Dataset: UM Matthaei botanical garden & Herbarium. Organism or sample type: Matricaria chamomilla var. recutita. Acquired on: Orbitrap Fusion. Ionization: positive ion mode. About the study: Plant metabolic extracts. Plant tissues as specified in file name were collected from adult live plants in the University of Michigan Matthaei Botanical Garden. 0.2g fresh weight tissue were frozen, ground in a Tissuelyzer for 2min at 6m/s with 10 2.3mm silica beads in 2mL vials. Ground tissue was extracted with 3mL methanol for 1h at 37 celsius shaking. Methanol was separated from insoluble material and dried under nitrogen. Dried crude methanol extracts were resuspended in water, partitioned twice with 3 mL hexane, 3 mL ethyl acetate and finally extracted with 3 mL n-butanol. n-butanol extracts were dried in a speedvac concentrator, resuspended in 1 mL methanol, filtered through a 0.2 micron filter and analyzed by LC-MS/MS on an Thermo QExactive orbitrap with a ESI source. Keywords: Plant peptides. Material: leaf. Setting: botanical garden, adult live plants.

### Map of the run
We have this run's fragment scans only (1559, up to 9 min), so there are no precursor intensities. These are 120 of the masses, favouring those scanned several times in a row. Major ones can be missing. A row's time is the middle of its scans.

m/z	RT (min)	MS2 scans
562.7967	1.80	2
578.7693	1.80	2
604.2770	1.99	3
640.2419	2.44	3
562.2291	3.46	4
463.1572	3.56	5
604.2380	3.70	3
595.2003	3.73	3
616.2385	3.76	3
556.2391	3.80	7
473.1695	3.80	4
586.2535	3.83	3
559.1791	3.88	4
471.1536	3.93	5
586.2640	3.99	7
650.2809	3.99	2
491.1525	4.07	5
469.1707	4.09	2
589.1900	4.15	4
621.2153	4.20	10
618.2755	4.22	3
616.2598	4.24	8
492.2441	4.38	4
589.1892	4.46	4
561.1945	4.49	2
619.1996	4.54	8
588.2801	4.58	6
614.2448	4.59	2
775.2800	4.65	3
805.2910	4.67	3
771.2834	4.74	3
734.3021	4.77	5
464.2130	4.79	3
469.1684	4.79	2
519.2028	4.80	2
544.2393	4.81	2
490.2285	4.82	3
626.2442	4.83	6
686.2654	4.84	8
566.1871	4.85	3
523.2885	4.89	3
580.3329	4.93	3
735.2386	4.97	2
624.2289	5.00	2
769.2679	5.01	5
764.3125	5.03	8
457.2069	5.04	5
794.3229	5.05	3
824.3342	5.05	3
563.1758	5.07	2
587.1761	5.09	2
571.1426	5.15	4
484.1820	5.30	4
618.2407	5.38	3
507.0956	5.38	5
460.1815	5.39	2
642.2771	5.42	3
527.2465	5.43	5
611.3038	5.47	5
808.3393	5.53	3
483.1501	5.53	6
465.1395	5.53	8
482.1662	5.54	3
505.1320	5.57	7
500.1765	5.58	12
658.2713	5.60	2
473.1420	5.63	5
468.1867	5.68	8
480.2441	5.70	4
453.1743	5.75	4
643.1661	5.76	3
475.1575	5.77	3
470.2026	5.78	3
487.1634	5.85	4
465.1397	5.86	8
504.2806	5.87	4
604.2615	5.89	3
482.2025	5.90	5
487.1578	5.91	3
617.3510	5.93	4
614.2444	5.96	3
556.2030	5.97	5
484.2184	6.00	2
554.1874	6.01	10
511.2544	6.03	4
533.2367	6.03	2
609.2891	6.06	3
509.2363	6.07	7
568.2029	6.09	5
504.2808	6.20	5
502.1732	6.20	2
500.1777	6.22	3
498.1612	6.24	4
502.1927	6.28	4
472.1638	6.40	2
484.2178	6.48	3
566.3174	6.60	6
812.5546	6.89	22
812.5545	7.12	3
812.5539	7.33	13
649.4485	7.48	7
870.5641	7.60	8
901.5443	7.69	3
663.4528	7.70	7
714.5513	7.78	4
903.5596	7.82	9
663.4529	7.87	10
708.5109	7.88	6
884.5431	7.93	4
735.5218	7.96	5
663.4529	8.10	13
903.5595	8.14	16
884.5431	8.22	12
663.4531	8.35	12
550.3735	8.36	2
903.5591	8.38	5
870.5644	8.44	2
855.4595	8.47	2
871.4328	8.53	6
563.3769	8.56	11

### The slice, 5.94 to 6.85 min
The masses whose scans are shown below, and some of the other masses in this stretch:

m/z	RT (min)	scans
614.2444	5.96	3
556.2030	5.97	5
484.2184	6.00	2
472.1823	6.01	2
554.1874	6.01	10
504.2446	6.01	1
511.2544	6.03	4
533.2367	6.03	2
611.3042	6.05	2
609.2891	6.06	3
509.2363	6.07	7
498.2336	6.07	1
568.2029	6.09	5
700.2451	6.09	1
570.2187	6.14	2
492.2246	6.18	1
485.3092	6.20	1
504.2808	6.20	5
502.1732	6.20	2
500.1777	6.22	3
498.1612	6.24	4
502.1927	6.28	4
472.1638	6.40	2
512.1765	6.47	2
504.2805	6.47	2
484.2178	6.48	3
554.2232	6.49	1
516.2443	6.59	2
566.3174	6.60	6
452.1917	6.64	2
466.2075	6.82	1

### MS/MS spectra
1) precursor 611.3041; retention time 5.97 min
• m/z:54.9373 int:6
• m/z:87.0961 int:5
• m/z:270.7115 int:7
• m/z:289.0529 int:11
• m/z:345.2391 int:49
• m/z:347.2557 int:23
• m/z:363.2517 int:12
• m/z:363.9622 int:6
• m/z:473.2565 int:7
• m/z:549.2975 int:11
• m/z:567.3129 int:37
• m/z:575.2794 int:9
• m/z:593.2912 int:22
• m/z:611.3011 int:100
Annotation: Likely formula C29H48O12 ([M+Na]+, ion C29H48NaO12+). Likely class: Prenol lipids.
Assigned peaks:
  611.3011 C29H48NaO12+ (precursor)
  593.2912 C29H46NaO11+ loss of H2O
  567.3129 C28H48NaO10+ loss of CO2
  347.2557 C20H36NaO3+
  345.2391 C20H34NaO3+
  289.0529 C9H14NaO9+

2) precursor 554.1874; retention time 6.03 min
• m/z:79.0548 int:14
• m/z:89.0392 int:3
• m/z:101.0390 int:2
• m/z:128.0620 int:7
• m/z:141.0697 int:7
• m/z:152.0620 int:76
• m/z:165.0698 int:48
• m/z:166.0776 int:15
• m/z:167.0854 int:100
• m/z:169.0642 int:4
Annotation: Likely formula C25H28O13 ([M+NH4]+, ion C25H32NO13+). This ion alone may not settle the call.
Assigned peaks:
  167.0854 C13H11+
  166.0776 C13H10+•
  165.0698 C13H9+
  152.0620 C12H8+•
  141.0697 C11H9+
  79.0548 C6H7+

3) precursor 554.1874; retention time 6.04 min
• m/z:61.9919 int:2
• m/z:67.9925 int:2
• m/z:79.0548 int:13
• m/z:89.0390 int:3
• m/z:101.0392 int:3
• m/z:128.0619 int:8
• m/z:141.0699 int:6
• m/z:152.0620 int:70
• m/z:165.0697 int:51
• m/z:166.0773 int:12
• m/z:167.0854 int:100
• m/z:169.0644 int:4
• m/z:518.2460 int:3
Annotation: Ion formula probably C25H32NO13+. This ion alone may not settle the call.
Assigned peaks:
  169.0644 C12H9O+
  167.0854 C13H11+
  166.0773 C13H10+•
  165.0697 C13H9+
  152.0620 C12H8+•
  141.0699 C11H9+
  79.0548 C6H7+

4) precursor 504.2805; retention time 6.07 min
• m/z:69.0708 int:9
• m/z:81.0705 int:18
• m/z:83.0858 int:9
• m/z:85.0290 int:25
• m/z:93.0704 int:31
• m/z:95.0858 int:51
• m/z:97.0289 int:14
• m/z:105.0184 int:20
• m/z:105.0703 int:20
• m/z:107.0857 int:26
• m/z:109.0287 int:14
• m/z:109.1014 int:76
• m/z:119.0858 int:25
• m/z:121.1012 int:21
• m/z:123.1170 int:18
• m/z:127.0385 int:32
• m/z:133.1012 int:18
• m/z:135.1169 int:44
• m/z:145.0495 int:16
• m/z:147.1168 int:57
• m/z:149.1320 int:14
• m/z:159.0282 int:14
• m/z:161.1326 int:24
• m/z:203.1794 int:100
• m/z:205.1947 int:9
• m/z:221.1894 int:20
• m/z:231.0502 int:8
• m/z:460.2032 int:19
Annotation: Likely formula C24H38O10 ([M+NH4]+, ion C24H42NO10+). Likely class: Prenol lipids.
Assigned peaks:
  231.0502 C9H11O7+
  221.1894 C15H25O+
  205.1947 C15H25+
  203.1794 C15H23+
  161.1326 C12H17+
  159.0282 C6H7O5+
  149.1320 C11H17+
  147.1168 C11H15+
  145.0495 C6H9O4+
  135.1169 C10H15+
  133.1012 C10H13+
  127.0385 C6H7O3+
  123.1170 C9H15+
  121.1012 C9H13+
  119.0858 C9H11+
  109.1014 C8H13+
  109.0287 C6H5O2+
  107.0857 C8H11+
  105.0703 C8H9+
  105.0184 C3H5O4+
  97.0289 C5H5O2+
  95.0858 C7H11+
  93.0704 C7H9+
  85.0290 C4H5O2+
  83.0858 C6H11+
  81.0705 C6H9+
  69.0708 C5H9+

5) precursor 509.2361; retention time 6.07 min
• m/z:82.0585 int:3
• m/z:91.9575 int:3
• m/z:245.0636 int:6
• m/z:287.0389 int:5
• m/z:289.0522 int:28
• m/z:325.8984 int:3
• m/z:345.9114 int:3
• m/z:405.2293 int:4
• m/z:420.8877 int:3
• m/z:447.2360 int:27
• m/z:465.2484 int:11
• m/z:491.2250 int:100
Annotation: Likely formula C24H38O10 ([M+Na]+, ion C24H38NaO10+).
Assigned peaks:
  491.2250 C24H36NaO9+ loss of H2O
  465.2484 C23H38NaO8+ loss of CO2
  447.2360 C23H36NaO7+ loss of CH2O3
  405.2293 C23H33O6+
  289.0522 C9H14NaO9+
  245.0636 C8H14NaO7+

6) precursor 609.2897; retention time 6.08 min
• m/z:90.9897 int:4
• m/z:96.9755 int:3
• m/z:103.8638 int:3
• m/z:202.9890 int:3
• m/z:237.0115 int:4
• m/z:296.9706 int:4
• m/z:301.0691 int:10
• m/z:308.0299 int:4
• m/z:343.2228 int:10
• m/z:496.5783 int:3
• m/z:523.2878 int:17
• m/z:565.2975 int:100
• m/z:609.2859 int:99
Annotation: Likely formula C29H46O12 ([M+Na]+, ion C29H46NaO12+).
Assigned peaks:
  609.2859 C29H46NaO12+ (precursor)
  565.2975 C28H46NaO10+ loss of CO2
  523.2878 C26H44NaO9+ loss of C3H2O3
  301.0691 C14H14NaO6+

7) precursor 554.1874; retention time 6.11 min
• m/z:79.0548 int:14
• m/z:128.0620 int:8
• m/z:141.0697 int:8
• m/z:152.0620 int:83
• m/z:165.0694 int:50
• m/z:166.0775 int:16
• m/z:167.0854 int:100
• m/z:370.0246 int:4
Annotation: Ion formula probably C25H32NO13+. This ion alone may not settle the call.
Assigned peaks:
  167.0854 C13H11+
  166.0775 C13H10+•
  165.0694 C13H9+
  152.0620 C12H8+•
  141.0697 C11H9+
  79.0548 C6H7+

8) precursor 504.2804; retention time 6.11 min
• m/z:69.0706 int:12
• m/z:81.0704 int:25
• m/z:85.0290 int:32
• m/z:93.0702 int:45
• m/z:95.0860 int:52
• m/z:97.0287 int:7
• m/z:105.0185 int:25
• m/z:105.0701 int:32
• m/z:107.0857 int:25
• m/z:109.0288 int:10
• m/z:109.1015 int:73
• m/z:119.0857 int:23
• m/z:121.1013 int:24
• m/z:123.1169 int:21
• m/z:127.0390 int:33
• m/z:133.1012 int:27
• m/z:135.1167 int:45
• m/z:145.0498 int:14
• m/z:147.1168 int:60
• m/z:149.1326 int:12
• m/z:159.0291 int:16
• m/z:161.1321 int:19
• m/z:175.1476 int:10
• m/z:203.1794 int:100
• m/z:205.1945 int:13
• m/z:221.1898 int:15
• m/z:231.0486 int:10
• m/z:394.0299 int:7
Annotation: Likely formula C24H38O10 ([M+NH4]+, ion C24H42NO10+). Likely class: Prenol lipids.
Assigned peaks:
  221.1898 C15H25O+
  205.1945 C15H25+
  203.1794 C15H23+
  175.1476 C13H19+
  161.1321 C12H17+
  159.0291 C6H7O5+
  149.1326 C11H17+
  147.1168 C11H15+
  145.0498 C6H9O4+
  135.1167 C10H15+
  133.1012 C10H13+
  127.0390 C6H7O3+
  123.1169 C9H15+
  121.1013 C9H13+
  119.0857 C9H11+
  109.1015 C8H13+
  109.0288 C6H5O2+
  107.0857 C8H11+
  105.0701 C8H9+
  105.0185 C3H5O4+
  97.0287 C5H5O2+
  95.0860 C7H11+
  93.0702 C7H9+
  85.0290 C4H5O2+
  81.0704 C6H9+
  69.0706 C5H9+

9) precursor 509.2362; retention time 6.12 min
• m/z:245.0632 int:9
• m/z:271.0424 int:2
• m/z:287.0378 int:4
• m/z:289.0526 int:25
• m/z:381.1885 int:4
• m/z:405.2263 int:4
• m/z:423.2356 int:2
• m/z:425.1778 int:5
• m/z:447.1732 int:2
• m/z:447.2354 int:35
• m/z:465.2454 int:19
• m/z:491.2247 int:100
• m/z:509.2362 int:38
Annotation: Likely formula C24H38O10 ([M+Na]+, ion C24H38NaO10+).
Assigned peaks:
  509.2362 C24H38NaO10+ (precursor)
  491.2247 C24H36NaO9+ loss of H2O
  465.2454 C23H38NaO8+ loss of CO2
  447.2354 C23H36NaO7+ loss of CH2O3
  425.1778 C19H30NaO9+ loss of C5H8O
  289.0526 C9H14NaO9+
  245.0632 C8H14NaO7+

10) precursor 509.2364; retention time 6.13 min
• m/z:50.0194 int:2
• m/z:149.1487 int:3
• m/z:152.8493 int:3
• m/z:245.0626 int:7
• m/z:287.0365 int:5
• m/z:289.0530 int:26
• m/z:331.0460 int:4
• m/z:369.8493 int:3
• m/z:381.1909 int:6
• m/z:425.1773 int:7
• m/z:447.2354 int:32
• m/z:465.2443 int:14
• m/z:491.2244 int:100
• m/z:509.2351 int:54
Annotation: Likely formula C24H38O10 ([M+Na]+, ion C24H38NaO10+).
Assigned peaks:
  509.2351 C24H38NaO10+ (precursor)
  491.2244 C24H36NaO9+ loss of H2O
  465.2443 C23H38NaO8+ loss of CO2
  447.2354 C23H36NaO7+ loss of CH2O3
  425.1773 C19H30NaO9+ loss of C5H8O
  381.1909 C20H29O7+ loss of C4H9NaO3
  289.0530 C9H14NaO9+
  287.0365 C9H12NaO9+
  245.0626 C8H14NaO7+

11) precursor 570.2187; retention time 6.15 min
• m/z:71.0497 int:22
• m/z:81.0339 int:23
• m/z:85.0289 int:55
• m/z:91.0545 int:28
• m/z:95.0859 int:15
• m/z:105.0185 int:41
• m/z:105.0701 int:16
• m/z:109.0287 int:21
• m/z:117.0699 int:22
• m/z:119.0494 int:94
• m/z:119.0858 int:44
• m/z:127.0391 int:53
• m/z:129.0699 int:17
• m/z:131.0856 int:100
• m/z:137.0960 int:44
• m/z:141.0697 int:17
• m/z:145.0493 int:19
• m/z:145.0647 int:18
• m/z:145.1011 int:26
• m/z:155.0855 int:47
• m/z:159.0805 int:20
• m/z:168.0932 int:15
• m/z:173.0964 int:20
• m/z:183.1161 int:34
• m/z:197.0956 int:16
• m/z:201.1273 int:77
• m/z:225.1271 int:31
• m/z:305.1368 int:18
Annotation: Likely formula C26H32O13 ([M+NH4]+, ion C26H36NO13+).
Assigned peaks:
  225.1271 C16H17O+
  201.1273 C14H17O+
  197.0956 C14H13O+
  183.1161 C14H15+
  173.0964 C12H13O+
  168.0932 C13H12+•
  159.0805 C11H11O+
  155.0855 C12H11+
  145.1011 C11H13+
  145.0647 C10H9O+
  145.0493 C6H9O4+
  141.0697 C11H9+
  137.0960 C9H13O+
  131.0856 C10H11+
  129.0699 C10H9+
  127.0391 C6H7O3+
  119.0858 C9H11+
  119.0494 C8H7O+
  117.0699 C9H9+
  109.0287 C6H5O2+
  105.0701 C8H9+
  105.0185 C3H5O4+
  95.0859 C7H11+
  91.0545 C7H7+
  85.0289 C4H5O2+
  81.0339 C5H5O+
  71.0497 C4H7O+

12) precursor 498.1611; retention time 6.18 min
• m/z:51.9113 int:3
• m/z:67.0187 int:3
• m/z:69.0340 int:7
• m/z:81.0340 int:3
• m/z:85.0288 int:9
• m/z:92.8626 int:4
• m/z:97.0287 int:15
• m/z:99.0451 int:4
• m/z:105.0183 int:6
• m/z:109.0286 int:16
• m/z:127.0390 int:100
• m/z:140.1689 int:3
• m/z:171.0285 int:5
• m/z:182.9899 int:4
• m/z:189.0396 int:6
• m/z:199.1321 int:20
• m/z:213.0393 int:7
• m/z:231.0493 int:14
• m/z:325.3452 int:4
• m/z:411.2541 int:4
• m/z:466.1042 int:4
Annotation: Likely formula C22H24O12 ([M+NH4]+, ion C22H28NO12+).
Assigned peaks:
  231.0493 C9H11O7+
  213.0393 C9H9O6+
  199.1321 C11H19O3+
  189.0396 C7H9O6+
  171.0285 C7H7O5+
  127.0390 C6H7O3+
  109.0286 C6H5O2+
  105.0183 C3H5O4+
  97.0287 C5H5O2+
  85.0288 C4H5O2+
  69.0340 C4H5O+

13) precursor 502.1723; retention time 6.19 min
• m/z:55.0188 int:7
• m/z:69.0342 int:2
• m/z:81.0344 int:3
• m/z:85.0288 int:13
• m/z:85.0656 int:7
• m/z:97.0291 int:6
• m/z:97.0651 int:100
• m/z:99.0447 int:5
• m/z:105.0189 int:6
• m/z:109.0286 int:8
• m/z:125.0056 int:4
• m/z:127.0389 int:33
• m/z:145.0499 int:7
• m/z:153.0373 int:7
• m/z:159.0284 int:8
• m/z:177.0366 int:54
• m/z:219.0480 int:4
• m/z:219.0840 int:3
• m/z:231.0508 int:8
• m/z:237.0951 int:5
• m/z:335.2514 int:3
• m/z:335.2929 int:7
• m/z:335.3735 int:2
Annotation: Small ions: 109.0286 C6H5O2+, 105.0189 C3H5O4+, 99.0447 C5H7O2+, 97.0651 C6H9O+, 97.0291 C5H5O2+, 85.0656 C5H9O+, 85.0288 C4H5O2+. Formula candidates: C22H32NO10S+, score 0.18.

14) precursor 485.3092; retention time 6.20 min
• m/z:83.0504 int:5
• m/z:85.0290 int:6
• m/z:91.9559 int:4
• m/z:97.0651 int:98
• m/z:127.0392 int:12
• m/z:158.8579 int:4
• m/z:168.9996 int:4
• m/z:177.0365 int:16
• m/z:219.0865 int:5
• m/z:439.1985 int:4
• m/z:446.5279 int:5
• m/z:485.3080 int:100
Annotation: Small ions: 127.0392 C6H7O3+, 97.0651 C6H9O+, 85.0290 C4H5O2+. Formula candidates: C24H46NaO8+, score 0.17.

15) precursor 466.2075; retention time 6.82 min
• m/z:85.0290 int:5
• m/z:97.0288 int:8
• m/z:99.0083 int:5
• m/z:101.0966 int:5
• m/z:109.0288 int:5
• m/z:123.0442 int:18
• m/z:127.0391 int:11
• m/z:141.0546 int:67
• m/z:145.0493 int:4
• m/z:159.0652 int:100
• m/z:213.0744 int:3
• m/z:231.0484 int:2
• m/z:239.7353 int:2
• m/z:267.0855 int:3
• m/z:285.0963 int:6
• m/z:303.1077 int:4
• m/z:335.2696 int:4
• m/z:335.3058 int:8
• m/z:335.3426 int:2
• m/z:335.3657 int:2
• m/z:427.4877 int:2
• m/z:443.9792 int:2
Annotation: Ion formula probably C23H32NO9+.
Assigned peaks:
  303.1077 C13H19O8+ loss of C10H13NO
  285.0963 C13H17O7+ loss of C10H15NO2
  159.0652 C7H11O4+
  145.0493 C6H9O4+
  141.0546 C7H9O3+
  127.0391 C6H7O3+
  123.0442 C7H7O2+
  109.0288 C6H5O2+
  101.0966 C6H13O+
  99.0083 C4H3O3+
  97.0288 C5H5O2+
  85.0290 C4H5O2+

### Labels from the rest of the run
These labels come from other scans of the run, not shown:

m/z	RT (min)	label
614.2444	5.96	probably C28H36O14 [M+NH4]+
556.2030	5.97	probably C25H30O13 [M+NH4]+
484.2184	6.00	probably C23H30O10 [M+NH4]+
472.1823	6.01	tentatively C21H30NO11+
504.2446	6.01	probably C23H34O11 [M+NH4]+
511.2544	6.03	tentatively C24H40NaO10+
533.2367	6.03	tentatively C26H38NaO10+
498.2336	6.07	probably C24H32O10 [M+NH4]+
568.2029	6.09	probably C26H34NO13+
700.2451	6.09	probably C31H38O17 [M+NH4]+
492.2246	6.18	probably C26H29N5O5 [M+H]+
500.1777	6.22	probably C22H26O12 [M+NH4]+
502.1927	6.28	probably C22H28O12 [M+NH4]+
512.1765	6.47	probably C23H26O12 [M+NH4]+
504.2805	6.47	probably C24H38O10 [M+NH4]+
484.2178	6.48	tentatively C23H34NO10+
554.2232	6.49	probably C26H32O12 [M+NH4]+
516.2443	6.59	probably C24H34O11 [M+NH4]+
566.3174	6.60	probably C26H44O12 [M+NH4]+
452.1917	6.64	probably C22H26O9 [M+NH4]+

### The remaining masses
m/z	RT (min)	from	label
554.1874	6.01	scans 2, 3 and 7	probably C25H28O13 [M+NH4]+
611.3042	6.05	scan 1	probably C29H48O12 [M+Na]+
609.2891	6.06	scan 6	probably C29H46O12 [M+Na]+
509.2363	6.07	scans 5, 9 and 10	probably C24H38O10 [M+Na]+
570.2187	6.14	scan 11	probably C26H32O13 [M+NH4]+
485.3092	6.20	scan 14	unassigned
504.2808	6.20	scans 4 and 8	probably C24H38O10 [M+NH4]+
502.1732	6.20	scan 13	unassigned
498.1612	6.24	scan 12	probably C22H24O12 [M+NH4]+
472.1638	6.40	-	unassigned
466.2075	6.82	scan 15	tentatively C23H32NO9+